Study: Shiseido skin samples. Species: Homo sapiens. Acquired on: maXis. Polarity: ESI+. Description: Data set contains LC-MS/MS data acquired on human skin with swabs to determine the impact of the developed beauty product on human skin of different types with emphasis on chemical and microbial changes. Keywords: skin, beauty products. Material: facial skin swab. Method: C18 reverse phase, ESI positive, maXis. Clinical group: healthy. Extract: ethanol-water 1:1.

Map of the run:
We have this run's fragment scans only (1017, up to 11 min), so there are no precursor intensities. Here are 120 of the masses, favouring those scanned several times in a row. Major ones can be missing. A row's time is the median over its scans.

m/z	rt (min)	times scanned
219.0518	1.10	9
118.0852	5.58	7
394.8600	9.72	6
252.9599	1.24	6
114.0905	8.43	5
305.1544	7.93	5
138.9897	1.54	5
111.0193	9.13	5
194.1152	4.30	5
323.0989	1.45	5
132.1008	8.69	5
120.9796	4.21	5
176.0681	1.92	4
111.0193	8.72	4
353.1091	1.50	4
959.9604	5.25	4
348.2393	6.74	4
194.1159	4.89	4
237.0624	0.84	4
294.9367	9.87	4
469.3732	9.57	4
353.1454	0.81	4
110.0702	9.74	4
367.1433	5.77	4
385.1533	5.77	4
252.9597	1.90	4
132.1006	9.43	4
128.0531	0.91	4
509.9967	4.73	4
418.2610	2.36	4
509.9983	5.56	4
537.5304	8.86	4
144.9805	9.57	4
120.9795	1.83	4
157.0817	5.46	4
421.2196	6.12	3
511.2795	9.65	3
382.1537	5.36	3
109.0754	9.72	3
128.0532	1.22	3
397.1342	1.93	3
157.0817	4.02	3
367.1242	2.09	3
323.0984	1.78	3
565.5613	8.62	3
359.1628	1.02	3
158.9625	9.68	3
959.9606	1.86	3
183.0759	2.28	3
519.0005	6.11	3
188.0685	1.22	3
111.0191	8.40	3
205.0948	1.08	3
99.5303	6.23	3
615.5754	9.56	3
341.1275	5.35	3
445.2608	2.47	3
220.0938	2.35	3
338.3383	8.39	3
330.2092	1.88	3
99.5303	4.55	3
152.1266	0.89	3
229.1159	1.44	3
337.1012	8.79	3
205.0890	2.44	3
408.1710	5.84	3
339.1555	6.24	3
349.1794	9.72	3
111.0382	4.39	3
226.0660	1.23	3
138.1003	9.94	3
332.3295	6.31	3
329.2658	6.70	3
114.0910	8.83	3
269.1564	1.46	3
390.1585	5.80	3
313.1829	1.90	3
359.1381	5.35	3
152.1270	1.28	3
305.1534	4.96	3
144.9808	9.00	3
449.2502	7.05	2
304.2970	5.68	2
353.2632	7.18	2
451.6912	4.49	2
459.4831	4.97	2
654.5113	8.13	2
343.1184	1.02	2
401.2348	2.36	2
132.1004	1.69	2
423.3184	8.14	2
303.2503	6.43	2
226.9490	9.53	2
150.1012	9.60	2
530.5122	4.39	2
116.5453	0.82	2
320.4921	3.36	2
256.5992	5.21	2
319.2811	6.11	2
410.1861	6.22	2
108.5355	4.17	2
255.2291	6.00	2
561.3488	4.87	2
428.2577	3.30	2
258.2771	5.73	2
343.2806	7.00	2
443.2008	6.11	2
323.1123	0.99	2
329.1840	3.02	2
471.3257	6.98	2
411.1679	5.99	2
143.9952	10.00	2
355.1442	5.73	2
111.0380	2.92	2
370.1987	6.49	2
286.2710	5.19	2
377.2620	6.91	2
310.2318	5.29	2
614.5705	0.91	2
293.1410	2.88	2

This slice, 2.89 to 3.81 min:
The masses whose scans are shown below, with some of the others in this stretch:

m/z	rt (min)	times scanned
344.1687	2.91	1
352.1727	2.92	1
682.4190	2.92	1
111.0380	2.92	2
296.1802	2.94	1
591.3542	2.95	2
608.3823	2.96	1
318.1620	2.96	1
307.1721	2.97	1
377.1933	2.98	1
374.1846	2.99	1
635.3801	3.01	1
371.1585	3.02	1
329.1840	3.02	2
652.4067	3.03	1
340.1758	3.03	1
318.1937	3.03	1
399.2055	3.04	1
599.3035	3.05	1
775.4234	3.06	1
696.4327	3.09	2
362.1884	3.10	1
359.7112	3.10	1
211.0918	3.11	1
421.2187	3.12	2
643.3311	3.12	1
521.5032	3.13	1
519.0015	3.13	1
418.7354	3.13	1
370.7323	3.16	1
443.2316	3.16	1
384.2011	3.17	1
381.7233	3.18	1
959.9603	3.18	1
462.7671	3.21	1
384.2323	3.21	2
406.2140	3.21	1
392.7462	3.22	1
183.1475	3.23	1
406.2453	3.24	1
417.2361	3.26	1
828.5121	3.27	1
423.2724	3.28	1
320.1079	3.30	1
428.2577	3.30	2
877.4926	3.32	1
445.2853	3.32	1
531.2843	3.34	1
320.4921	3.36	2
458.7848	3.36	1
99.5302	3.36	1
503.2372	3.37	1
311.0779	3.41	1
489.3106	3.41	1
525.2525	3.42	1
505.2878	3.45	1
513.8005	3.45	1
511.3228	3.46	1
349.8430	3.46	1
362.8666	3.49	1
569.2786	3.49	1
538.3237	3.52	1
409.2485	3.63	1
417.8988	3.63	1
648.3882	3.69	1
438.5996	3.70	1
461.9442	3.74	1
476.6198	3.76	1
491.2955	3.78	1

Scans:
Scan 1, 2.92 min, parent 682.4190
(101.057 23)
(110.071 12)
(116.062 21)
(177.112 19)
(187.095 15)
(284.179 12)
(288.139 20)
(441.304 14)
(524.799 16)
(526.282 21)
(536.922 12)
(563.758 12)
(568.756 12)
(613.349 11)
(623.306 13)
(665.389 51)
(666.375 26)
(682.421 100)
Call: Tentative composition C29H64NO16+. This scan alone may not settle the call.

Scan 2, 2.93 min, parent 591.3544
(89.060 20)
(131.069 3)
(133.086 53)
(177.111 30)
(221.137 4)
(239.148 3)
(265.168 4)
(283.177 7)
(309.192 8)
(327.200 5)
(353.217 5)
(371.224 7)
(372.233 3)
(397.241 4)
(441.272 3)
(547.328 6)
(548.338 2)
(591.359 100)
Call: [M+H]+ of C26H54O14, probably HO-PEG13-OH, OCCOCCOCCOCCOCCOCCOCCOCCOCCOCCOCCOCCOCCO.
Peak formulas, by exact mass: m/z 89.060 C4H9O2+ from *CCOCCO; m/z 131.069 C6H11O3+; m/z 133.086 C6H13O3+ from *CCOCCOCCO; m/z 177.111 C8H17O4+ from *CCOCCOCCOCCO; m/z 221.137 C10H21O5+ from *CCOCCOCCOCCOCCO; m/z 239.148 C10H23O6+ from *OCCOCCOCCOCCOCCO; m/z 265.168 C12H25O6+ from *CCOCCOCCOCCOCCOCCO; m/z 283.177 C12H27O7+ from *OCCOCCOCCOCCOCCOCCO; m/z 309.192 C14H29O7+ from *CCOCCOCCOCCOCCOCCOCCO; m/z 327.200 C14H31O8+ from *OCCOCCOCCOCCOCCOCCOCCO; m/z 353.217 C16H33O8+ from *CCOCCOCCOCCOCCOCCOCCOCCO; m/z 371.224 C16H35O9+ from *OCCOCCOCCOCCOCCOCCOCCOCCO; m/z 397.241 C18H37O9+ from *CCOCCOCCOCCOCCOCCOCCOCCOCCO; m/z 441.272 C20H41O10+ from *CCOCCOCCOCCOCCOCCOCCOCCOCCOCCO; m/z 547.328 C24H51O13+ (loss of C2H4O); m/z 591.359 precursor
Candidates for C26H54O14 [M+H]+, with the chance of each: HO-PEG13-OH, OCCOCCOCCOCCOCCOCCOCCOCCOCCOCCOCCOCCOCCO: 0.89; other: 0.11

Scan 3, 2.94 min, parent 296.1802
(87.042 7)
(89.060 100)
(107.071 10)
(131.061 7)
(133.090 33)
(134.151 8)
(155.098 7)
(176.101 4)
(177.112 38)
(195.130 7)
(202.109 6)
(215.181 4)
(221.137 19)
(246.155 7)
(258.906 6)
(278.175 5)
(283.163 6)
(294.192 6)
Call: Fragments with one fitting formula: 89.060 C4H9O2+, 87.042 C4H7O2+. Often a marker: 89.060 (polyethylene glycol unit); isomers are possible. No confident formula. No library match.

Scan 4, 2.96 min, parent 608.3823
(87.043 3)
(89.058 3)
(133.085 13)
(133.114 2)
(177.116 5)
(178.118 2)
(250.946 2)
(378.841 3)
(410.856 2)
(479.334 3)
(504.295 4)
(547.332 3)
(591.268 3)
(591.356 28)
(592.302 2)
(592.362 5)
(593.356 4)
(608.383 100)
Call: Comes out with scan 2, and the two masses fit one molecule, C26H54O14, as [M+H]+ there and [M+NH4]+ here. [M+NH4]+ of C26H54O14, probably HO-PEG13-OH, OCCOCCOCCOCCOCCOCCOCCOCCOCCOCCOCCOCCOCCO.
Peak formulas, by exact mass: m/z 87.043 C4H7O2+; m/z 89.058 C4H9O2+ from *CCOCCO; m/z 133.085 C6H13O3+ from *CCOCCOCCO; m/z 547.332 C24H51O13+ from *OCCOCCOCCOCCOCCOCCOCCOCCOCCOCCOCCOCCO; m/z 591.356 C26H55O14+ (loss of NH3); m/z 608.383 precursor
Candidates for C26H54O14 [M+NH4]+, with the chance of each: HO-PEG13-OH, OCCOCCOCCOCCOCCOCCOCCOCCOCCOCCOCCOCCOCCO: 0.85; other: 0.15

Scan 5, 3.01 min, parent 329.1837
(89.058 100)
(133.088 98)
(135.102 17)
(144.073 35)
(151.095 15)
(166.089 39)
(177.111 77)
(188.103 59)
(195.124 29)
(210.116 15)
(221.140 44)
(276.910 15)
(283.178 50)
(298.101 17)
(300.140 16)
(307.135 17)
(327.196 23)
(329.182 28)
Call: Tentative composition C19H25N2O3+. This scan alone may not settle the call.

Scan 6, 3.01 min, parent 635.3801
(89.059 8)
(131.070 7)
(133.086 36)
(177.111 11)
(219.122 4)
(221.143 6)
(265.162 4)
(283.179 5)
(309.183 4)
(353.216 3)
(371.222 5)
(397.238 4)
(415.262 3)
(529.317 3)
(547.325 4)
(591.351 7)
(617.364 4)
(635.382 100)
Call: [M+H]+ of C28H58O15, probably HO-PEG14-OH, OCCOCCOCCOCCOCCOCCOCCOCCOCCOCCOCCOCCOCCOCCO.
Peak formulas, by exact mass: m/z 89.059 C4H9O2+ from *CCOCCO; m/z 131.070 C6H11O3+; m/z 133.086 C6H13O3+ from *CCOCCOCCO; m/z 177.111 C8H17O4+ from *CCOCCOCCOCCO; m/z 219.122 C10H19O5+; m/z 283.179 C12H27O7+ from *OCCOCCOCCOCCOCCOCCO; m/z 309.183 C21H25O2+; m/z 353.216 C16H33O8+ from *CCOCCOCCOCCOCCOCCOCCOCCO; m/z 529.317 C24H49O12+ from *CCOCCOCCOCCOCCOCCOCCOCCOCCOCCOCCOCCO; m/z 635.382 precursor
Candidates for C28H58O15 [M+H]+, with the chance of each: HO-PEG14-OH, OCCOCCOCCOCCOCCOCCOCCOCCOCCOCCOCCOCCOCCOCCO: 0.79; other: 0.21

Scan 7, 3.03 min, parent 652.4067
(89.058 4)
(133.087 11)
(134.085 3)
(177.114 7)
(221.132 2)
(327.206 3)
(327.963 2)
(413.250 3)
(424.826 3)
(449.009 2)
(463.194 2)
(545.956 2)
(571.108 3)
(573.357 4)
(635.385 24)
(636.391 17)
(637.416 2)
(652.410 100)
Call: Appears at about the same time as scan 6, and the two masses fit one molecule, C28H58O15, as [M+H]+ there and [M+NH4]+ here. That would make the ion C28H62NO15+.
Peak formulas, by exact mass: m/z 133.087 C6H13O3+; m/z 221.132 C17H17+; m/z 635.385 C28H59O15+ (loss of NH3); m/z 652.410 precursor

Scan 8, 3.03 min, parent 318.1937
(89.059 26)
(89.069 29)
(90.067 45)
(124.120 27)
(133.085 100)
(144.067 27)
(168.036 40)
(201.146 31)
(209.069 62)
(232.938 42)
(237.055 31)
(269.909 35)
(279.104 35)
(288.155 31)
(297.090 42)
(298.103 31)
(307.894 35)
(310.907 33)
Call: Fragments with one fitting formula: 89.069 C3H9N2O+, 89.059 C4H9O2+. Often a marker: 89.059 (polyethylene glycol unit); isomers are possible. No confident formula. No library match.

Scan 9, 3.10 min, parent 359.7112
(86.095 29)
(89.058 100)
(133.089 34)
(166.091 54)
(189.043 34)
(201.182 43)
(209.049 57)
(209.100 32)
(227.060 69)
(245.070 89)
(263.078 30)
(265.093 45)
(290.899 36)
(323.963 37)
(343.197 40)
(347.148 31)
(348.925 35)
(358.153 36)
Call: Fragments with one fitting formula: 89.058 C4H9O2+, 86.095 C5H12N+. Often a marker: 89.058 (polyethylene glycol unit), 86.095 (leucine or isoleucine immonium); isomers are possible. No confident formula. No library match.

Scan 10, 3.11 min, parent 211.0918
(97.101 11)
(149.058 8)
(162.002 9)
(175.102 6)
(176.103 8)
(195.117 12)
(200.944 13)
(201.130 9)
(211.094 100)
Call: Tentative composition C9H16NaO4+. Another ion of the same compound would help confirm this.

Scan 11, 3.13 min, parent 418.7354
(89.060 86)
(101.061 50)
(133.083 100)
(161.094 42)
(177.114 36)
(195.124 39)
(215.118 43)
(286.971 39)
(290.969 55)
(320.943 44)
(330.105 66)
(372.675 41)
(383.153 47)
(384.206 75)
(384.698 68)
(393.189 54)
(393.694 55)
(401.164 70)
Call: Fragments with one fitting formula: 89.060 C4H9O2+. Often a marker: 89.060 (polyethylene glycol unit); isomers are possible. No confident formula. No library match.

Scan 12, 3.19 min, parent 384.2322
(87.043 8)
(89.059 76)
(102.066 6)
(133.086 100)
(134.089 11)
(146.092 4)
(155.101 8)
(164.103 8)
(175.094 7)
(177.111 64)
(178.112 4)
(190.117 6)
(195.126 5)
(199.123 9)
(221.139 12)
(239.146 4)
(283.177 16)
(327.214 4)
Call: Fragments with one fitting formula: 89.059 C4H9O2+, 87.043 C4H7O2+. Often a marker: 89.059 (polyethylene glycol unit); isomers are possible. No confident formula. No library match.

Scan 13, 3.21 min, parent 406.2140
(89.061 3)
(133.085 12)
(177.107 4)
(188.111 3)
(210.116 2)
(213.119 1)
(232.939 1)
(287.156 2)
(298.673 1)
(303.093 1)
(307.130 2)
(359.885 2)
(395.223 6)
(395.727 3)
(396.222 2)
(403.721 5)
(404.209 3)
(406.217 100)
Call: Fragments with one fitting formula: 89.061 C4H9O2+. Often a marker: 89.061 (polyethylene glycol unit); isomers are possible. No confident formula. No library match.

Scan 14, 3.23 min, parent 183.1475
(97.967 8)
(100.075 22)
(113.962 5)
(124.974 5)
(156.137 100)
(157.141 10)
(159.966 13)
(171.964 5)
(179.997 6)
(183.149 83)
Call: Likely formula C10H18N2O ([M+H]+, ion C10H19N2O+). This scan alone may not settle the call.
Peak formulas, by exact mass: m/z 100.075 C5H10NO+ (loss of C5H9N); m/z 156.137 C9H18NO+ (loss of HCN); m/z 183.149 precursor

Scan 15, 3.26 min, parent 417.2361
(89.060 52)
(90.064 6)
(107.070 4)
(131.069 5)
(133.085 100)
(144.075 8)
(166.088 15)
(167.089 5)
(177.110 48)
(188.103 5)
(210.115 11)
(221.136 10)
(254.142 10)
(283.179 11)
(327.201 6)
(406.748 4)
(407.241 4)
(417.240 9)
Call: Reads as magnesium adduct ion (MgC13H37N4O9+).

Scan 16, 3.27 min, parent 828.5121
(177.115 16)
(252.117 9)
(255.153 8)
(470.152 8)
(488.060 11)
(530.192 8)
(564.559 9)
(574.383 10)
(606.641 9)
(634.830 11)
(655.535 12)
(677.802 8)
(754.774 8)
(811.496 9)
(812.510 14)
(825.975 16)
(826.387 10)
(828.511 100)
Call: Tentative composition C36H78NO19+. This scan alone may not settle the call.

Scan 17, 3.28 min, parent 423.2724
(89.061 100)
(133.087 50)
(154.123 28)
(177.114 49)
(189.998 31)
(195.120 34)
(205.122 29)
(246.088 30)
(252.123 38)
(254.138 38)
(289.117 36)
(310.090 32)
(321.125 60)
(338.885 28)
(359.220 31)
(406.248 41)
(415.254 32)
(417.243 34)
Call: Neutral losses: NH3 to 406.248. Fragments with one fitting formula: 89.061 C4H9O2+. Often a marker: 89.061 (polyethylene glycol unit); isomers are possible. No confident formula. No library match.

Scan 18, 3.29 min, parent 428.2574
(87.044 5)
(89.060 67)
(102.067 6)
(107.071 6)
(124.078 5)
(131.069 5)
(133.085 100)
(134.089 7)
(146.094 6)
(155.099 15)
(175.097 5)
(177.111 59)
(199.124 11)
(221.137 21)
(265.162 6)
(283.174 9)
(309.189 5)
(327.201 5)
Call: Fragments with one fitting formula: 89.060 C4H9O2+, 87.044 C4H7O2+. Often a marker: 89.060 (polyethylene glycol unit); isomers are possible. No confident formula. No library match.

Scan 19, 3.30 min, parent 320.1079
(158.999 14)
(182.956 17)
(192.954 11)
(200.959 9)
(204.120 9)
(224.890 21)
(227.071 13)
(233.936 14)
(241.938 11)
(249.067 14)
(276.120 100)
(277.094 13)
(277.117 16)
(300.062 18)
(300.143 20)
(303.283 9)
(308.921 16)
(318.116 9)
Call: Tentative composition C14H19NNaO6+. This scan alone may not settle the call. Much of the strong signal is not assigned to this ion.

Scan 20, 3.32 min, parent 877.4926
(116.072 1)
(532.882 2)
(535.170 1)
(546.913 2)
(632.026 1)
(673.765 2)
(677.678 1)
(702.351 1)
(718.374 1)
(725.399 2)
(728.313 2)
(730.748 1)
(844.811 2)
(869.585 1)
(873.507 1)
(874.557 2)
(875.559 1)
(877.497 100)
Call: Tentative composition C38H78NaO20+. Another ion of the same compound would help confirm this.

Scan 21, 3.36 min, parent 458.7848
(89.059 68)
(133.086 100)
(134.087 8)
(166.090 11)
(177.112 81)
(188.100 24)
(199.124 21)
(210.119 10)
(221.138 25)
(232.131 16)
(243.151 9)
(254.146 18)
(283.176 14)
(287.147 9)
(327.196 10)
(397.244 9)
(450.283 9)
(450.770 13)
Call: Fragments with one fitting formula: 89.059 C4H9O2+. Often a marker: 89.059 (polyethylene glycol unit); isomers are possible. No confident formula. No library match.

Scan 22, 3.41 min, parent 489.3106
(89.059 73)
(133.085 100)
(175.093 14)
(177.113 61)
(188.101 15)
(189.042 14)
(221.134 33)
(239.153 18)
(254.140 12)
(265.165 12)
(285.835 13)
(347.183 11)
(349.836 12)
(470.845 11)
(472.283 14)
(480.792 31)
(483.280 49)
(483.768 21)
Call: Neutral losses: NH3 to 472.283. Fragments with one fitting formula: 89.059 C4H9O2+. Often a marker: 89.059 (polyethylene glycol unit); isomers are possible. Candidate ion formulas, none certain: C23H45N4O5S+ 0.15. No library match.

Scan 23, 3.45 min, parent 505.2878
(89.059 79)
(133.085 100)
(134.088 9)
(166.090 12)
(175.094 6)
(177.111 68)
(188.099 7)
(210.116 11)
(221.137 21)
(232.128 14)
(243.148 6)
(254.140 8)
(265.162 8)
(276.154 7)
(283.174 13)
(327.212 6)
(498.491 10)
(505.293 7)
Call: Tentative composition C21H45O13+. This scan alone may not settle the call.
Peak formulas, by exact mass: m/z 89.059 C4H9O2+; m/z 133.085 C6H13O3+; m/z 177.111 C8H17O4+; m/z 221.137 C10H21O5+; m/z 283.174 C12H27O7+

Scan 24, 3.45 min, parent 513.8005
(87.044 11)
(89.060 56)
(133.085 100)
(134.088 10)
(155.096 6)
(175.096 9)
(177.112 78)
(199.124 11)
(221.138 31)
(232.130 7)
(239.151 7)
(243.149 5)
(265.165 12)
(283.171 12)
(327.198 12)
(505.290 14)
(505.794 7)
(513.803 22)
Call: Fragments with one fitting formula: 89.060 C4H9O2+, 87.044 C4H7O2+. Often a marker: 89.060 (polyethylene glycol unit); isomers are possible. No confident formula. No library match.

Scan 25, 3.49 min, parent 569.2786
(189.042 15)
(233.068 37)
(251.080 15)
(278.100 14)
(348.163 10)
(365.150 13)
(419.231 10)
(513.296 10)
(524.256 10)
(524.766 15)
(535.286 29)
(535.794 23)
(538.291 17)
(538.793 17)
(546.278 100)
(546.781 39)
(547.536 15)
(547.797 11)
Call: Neutral losses: H2S to 535.286, CH3NO to 524.256. No confident formula. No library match.

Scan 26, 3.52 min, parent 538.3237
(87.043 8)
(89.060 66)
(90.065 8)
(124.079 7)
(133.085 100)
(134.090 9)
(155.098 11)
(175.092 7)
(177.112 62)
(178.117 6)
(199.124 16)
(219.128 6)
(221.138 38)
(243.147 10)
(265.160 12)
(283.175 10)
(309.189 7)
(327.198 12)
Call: Fragments with one fitting formula: 89.060 C4H9O2+, 87.043 C4H7O2+. Often a marker: 89.060 (polyethylene glycol unit); isomers are possible. No confident formula. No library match.

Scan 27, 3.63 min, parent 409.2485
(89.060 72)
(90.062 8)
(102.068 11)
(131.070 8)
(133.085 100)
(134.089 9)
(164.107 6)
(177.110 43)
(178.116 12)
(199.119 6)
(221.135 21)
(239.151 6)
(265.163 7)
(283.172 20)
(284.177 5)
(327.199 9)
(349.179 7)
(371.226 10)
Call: Tentative composition C19H37O9+. This scan alone may not settle the call.
Peak formulas, by exact mass: m/z 89.060 C4H9O2+; m/z 131.070 C6H11O3+; m/z 133.085 C6H13O3+; m/z 221.135 C17H17+; m/z 239.151 C10H23O6+; m/z 265.163 C12H25O6+; m/z 283.172 C12H27O7+; m/z 327.199 C14H31O8+ (loss of C5H6O); m/z 371.226 C16H35O9+ (loss of C3H2)
Candidates for C19H36O9 [M+H]+, with the chance of each: C#CCOCCOCCOCCOCCOCCOCCOCCOCCO: 0.25; other: 0.75

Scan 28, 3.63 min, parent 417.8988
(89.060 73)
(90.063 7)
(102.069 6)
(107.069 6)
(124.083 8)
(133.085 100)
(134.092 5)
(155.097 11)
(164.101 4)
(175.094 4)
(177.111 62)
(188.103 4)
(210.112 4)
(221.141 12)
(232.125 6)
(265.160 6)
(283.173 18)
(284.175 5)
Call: Fragments with one fitting formula: 107.069 C4H11O3+, 89.060 C4H9O2+. Often a marker: 89.060 (polyethylene glycol unit); isomers are possible. No confident formula. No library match.

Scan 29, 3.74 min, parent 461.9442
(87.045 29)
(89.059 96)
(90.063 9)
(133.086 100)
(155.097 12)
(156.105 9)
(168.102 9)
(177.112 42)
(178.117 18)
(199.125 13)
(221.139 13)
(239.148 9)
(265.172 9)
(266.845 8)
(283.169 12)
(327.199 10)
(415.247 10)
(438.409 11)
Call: Fragments with one fitting formula: 89.059 C4H9O2+, 87.045 C4H7O2+. Often a marker: 89.059 (polyethylene glycol unit); isomers are possible. No confident formula. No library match.

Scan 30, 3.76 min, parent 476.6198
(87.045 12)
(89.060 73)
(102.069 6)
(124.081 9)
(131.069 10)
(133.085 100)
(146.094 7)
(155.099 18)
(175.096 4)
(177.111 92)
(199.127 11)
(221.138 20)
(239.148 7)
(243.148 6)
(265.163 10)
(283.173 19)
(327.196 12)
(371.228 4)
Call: Fragments with one fitting formula: 89.060 C4H9O2+, 87.045 C4H7O2+. Often a marker: 89.060 (polyethylene glycol unit); isomers are possible. No confident formula. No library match.

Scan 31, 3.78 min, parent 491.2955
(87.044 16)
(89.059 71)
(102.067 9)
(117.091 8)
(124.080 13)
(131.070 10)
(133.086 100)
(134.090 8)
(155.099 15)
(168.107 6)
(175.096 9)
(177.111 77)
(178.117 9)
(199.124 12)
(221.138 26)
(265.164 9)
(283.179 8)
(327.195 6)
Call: Fragments with one fitting formula: 89.059 C4H9O2+, 87.044 C4H7O2+. Often a marker: 89.059 (polyethylene glycol unit); isomers are possible. No confident formula. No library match.

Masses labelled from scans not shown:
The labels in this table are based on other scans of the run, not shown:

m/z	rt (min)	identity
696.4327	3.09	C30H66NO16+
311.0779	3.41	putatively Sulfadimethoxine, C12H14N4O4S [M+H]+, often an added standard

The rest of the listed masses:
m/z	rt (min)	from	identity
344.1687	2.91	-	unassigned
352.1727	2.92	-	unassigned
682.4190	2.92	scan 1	tentatively C29H64NO16+
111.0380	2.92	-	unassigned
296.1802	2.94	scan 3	unassigned
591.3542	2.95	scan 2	likely HO-PEG13-OH, C26H54O14 [M+H]+, usually a lab contaminant
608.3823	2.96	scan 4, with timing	probably [M+NH4]+ of the molecule that gives 591.3542 (likely HO-PEG13-OH), usually a lab contaminant
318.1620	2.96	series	probably a PEG-type polymer or detergent, in a series with steps of C2H4O
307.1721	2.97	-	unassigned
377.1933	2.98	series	probably a PEG-type polymer or detergent, in a series with steps of C2H4O
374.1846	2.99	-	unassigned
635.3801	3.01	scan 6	likely HO-PEG14-OH, C28H58O15 [M+H]+, usually a lab contaminant
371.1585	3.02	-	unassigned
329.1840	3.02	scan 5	tentatively C19H25N2O3+
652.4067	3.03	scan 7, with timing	probably [M+NH4]+ of the molecule that gives 635.3801 (likely HO-PEG14-OH), usually a lab contaminant
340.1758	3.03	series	probably a PEG-type polymer or detergent, in a series with steps of C2H4O
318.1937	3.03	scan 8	unassigned
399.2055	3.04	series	probably a PEG-type polymer or detergent, in a series with steps of C2H4O
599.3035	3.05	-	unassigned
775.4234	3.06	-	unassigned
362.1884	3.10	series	probably a PEG-type polymer or detergent, in a series with steps of C2H4O
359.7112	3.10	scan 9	unassigned
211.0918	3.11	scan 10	tentatively C9H16NaO4+
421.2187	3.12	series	probably a PEG-type polymer or detergent, in a series with steps of C2H4O
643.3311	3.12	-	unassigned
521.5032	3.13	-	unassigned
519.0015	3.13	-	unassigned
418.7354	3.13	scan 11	unassigned
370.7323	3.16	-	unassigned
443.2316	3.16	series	probably a PEG-type polymer or detergent, in a series with steps of C2H4O
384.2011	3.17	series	probably a PEG-type polymer or detergent, in a series with steps of C2H4O
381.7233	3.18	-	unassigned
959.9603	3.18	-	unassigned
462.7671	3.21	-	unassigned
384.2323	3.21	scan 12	unassigned
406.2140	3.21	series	probably a PEG-type polymer or detergent, in a series with steps of C2H4O
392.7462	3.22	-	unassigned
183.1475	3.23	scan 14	probably C10H18N2O [M+H]+
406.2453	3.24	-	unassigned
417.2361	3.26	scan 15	probably a magnesium adduct ion
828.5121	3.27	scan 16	tentatively C36H78NO19+
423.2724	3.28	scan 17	unassigned
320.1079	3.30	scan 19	tentatively C14H19NNaO6+ (the spectrum may be mixed)
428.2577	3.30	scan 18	unassigned
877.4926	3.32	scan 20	tentatively C38H78NaO20+
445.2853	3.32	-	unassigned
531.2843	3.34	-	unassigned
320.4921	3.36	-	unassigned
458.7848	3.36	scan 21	unassigned
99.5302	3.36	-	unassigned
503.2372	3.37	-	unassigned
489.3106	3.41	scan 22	unassigned
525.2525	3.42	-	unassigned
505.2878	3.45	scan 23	tentatively C21H45O13+
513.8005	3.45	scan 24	unassigned
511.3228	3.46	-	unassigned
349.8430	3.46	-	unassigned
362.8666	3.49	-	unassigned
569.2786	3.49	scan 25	unassigned
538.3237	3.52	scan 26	unassigned
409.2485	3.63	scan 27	tentatively C19H37O9+
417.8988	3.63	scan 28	unassigned
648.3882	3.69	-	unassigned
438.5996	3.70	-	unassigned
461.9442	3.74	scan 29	unassigned
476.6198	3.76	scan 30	unassigned
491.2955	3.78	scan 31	unassigned

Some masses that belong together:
- At 2.95 min, 2 masses probably come from one molecule, likely HO-PEG13-OH (C26H54O14), usually a lab contaminant: 591.3542 [M+H]+ and 608.3823 [M+NH4]+.
- At 3.01 min, 2 masses probably come from one molecule, likely HO-PEG14-OH (C28H58O15), usually a lab contaminant: 635.3801 [M+H]+ and 652.4067 [M+NH4]+.